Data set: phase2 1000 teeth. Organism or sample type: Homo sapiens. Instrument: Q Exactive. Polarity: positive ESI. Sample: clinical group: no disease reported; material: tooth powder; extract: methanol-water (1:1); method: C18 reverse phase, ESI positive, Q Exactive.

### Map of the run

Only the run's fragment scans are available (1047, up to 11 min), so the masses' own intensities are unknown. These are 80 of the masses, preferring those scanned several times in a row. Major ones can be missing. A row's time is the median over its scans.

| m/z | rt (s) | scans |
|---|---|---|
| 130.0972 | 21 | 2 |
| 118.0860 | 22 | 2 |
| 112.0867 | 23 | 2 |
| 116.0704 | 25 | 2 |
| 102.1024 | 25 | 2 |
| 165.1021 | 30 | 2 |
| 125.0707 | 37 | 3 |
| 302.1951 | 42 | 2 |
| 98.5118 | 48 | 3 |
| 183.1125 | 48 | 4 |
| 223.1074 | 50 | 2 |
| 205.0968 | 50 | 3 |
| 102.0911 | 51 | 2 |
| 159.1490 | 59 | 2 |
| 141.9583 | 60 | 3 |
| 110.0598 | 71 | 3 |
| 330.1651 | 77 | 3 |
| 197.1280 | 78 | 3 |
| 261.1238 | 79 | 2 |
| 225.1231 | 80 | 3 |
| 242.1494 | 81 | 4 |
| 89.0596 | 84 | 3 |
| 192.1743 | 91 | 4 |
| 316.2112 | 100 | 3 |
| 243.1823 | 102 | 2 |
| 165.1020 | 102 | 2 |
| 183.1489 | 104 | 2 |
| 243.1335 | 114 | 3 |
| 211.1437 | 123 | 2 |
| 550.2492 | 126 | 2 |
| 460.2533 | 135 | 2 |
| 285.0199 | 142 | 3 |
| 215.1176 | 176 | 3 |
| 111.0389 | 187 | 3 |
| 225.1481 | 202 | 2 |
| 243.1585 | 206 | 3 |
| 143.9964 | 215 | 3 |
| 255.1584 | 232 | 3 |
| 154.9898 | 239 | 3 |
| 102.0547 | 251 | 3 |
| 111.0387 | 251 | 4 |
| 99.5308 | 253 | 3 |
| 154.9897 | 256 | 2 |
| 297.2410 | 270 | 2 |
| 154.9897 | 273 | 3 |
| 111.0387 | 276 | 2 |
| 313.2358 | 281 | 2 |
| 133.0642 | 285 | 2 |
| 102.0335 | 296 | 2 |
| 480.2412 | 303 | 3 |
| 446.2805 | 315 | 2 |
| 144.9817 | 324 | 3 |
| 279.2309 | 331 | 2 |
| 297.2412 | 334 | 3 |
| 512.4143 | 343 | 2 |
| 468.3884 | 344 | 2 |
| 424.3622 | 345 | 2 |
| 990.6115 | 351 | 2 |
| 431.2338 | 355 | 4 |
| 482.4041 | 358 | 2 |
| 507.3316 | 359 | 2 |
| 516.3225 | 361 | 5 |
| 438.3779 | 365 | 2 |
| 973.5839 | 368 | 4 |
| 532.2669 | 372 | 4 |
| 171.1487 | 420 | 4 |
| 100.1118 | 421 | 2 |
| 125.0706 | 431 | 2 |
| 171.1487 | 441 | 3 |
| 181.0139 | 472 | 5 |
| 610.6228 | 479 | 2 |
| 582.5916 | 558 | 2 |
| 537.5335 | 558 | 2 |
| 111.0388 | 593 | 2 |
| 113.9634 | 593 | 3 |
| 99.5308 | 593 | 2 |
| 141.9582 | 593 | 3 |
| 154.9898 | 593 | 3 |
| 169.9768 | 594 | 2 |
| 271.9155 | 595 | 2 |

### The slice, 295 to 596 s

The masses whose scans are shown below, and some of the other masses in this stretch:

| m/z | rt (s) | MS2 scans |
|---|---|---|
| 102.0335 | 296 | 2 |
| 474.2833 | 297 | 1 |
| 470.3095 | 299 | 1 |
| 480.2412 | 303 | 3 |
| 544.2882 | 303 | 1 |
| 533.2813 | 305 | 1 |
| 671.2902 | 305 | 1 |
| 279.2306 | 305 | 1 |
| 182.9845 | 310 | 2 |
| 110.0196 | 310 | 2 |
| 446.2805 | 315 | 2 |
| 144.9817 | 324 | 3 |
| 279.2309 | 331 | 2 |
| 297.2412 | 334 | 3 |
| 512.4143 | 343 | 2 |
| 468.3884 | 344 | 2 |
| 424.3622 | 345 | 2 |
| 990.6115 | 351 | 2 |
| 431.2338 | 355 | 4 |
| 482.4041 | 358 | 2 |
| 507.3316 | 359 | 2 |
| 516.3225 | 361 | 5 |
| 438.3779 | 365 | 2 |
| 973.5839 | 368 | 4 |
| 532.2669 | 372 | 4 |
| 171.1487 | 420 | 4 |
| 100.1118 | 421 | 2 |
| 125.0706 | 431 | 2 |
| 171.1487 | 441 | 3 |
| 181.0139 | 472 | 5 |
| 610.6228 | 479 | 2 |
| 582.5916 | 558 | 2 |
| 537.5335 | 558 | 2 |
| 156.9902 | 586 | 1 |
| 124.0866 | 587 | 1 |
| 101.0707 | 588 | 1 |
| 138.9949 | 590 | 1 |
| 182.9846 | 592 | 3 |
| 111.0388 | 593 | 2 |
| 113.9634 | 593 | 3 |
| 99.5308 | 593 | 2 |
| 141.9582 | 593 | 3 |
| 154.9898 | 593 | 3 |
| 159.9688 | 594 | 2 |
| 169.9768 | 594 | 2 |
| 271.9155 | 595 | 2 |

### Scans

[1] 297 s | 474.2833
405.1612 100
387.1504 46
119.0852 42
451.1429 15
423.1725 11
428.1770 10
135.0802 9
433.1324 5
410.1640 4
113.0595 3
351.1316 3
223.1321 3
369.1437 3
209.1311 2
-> Best ion formula, uncertain: C27H40NO6+. This scan alone may not settle the call. Much of the strong signal is not assigned to this ion.

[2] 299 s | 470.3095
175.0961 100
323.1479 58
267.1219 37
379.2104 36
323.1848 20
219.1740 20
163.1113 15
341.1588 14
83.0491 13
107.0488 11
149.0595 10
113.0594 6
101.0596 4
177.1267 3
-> Ion C25H44NO7+, likely [M+NH4]+ of C25H40O7; structure open. Confidence 0.84.
Chance of each structure for C25H40O7 [M+NH4]+:
CCC(=O)OCC(CO)(CO)COC(=O)CCc1cc(C(C)(C)C)c(O)c(C(C)(C)C)c1 (in silico) (0.20)
other (0.80)
Assigned peaks:
341.1588 C17H25O7+
323.1848 C18H27O5+
267.1219 C14H19O5+
219.1740 C15H23O+
175.0961 C8H15O4+
163.1113 C11H15O+
149.0595 C9H9O2+
113.0594 C6H9O2+
107.0488 C7H7O+
101.0596 C5H9O2+
83.0491 C5H7O+

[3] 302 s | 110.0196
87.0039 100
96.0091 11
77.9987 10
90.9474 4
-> Likely inorganic or metal-containing ion. Confidence 0.92.

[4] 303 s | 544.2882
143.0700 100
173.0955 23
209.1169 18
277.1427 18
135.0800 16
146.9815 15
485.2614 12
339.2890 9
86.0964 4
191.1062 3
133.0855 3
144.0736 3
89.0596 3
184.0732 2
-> Ion C30H42NO8+, likely [M+NH4]+ of C30H38O8; structure open. Confidence 0.83. Likely class: Benzene and substituted derivatives.
Assigned peaks:
277.1427 C16H21O4+
209.1169 C12H17O3+
173.0955 C12H13O+
143.0700 C7H11O3+
135.0800 C9H11O+

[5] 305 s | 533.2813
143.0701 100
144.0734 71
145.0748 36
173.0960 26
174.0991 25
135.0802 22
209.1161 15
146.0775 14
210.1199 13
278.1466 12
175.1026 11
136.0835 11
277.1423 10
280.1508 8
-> Low-mass fragments fit 143.0701 C7H11O3+, 135.0802 C9H11O+.

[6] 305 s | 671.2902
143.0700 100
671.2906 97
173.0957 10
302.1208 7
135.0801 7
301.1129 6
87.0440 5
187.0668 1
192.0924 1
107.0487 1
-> Candidate ion formulas, none certain: C32H47O15+ 0.58. The first would be C32H46O15 as [M+H]+. Under C32H47O15+: fragments: 301.1129 C10H21O10+, 173.0957 C12H13O+, 143.0700 C7H11O3+, 135.0801 C9H11O+, 87.0440 C4H7O2+.

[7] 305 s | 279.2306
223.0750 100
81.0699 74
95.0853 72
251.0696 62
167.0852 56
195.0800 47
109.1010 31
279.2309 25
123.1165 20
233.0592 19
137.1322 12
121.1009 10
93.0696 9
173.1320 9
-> The ion is C18H31O2+. Much of the strong signal is not assigned to this ion.

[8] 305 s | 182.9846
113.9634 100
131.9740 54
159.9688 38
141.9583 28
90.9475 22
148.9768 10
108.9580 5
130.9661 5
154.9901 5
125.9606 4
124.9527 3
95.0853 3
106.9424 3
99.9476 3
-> Likely inorganic or metal-containing ion. Confidence 0.80.

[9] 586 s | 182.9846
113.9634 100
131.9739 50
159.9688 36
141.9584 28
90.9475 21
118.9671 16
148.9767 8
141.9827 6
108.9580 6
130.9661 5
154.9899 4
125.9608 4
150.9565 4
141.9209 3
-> Likely iron adduct ion: FeC5H7N2O2+. Confidence 0.91.

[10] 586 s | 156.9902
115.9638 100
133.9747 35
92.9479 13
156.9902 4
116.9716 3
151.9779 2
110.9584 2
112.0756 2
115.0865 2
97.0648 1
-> Likely inorganic or metal-containing ion. Confidence 0.80.

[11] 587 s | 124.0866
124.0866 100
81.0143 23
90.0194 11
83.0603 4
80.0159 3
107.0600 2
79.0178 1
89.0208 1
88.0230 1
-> Best ion formula, uncertain: C6H10N3+.

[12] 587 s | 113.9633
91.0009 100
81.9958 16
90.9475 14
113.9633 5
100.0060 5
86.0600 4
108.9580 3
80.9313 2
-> Likely inorganic or metal-containing ion. This scan alone may not settle the call. Confidence 0.78.

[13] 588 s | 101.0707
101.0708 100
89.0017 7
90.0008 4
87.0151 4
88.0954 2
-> Best ion formula, uncertain: C4H9N2O+.

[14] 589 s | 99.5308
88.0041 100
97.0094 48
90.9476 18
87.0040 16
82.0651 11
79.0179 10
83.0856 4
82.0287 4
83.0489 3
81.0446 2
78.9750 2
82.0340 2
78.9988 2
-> Unassigned.

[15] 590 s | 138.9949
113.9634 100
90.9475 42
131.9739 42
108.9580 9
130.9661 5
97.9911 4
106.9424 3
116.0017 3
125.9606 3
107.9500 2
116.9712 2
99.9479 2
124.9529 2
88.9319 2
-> Likely inorganic or metal-containing ion. Confidence 0.80.

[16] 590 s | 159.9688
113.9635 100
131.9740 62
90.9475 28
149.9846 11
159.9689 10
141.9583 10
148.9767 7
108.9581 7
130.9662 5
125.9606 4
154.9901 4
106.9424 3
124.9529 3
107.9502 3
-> Likely inorganic or metal-containing ion. Confidence 0.80.

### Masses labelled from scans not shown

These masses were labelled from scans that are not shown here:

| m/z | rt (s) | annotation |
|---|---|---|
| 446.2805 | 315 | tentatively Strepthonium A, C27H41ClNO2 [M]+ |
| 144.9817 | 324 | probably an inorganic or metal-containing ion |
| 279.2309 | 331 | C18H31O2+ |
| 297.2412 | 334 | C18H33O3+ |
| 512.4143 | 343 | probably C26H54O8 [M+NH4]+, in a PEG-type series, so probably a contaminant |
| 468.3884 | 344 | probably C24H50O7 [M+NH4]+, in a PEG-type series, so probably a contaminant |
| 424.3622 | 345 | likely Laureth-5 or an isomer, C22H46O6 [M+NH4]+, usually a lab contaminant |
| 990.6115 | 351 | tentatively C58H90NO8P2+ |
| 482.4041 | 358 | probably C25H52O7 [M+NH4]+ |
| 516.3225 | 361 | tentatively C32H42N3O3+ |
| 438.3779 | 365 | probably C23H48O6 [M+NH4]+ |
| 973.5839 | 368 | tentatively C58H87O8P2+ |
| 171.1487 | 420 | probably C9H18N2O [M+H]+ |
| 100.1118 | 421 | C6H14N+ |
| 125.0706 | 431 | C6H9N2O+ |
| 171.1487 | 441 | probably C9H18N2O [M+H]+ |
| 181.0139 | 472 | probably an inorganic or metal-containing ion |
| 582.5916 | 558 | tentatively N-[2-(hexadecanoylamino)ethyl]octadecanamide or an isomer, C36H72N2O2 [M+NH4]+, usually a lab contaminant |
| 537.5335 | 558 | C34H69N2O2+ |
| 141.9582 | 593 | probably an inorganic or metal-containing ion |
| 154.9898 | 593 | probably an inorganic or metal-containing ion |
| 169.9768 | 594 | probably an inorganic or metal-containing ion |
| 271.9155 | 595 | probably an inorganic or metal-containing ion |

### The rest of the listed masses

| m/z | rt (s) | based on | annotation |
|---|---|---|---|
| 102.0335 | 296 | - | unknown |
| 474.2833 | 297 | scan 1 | tentatively C27H40NO6+ (the spectrum may be mixed) |
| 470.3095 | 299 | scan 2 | probably C25H40O7 [M+NH4]+ |
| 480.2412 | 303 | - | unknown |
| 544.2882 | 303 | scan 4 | probably C30H38O8 [M+NH4]+ |
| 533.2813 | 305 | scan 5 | unknown |
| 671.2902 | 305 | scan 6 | unknown |
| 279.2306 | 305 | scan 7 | probably C18H31O2+ (the spectrum may be mixed) |
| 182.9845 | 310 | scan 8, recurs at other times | probably an inorganic or metal-containing ion (perhaps background, or a peak's tail) |
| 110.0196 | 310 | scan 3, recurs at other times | probably an inorganic or metal-containing ion (perhaps background, or a peak's tail) |
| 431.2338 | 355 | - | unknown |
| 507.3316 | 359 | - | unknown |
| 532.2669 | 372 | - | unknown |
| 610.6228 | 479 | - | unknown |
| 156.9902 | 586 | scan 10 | probably an inorganic or metal-containing ion |
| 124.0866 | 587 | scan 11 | tentatively C6H10N3+ |
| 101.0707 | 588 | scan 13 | tentatively C4H9N2O+ |
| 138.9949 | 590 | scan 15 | probably an inorganic or metal-containing ion |
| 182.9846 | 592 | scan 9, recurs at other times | probably an iron adduct ion (perhaps background, or a peak's tail) |
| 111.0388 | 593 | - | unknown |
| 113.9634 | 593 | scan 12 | probably an inorganic or metal-containing ion |
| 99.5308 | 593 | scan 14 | unknown |
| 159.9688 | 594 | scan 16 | probably an inorganic or metal-containing ion |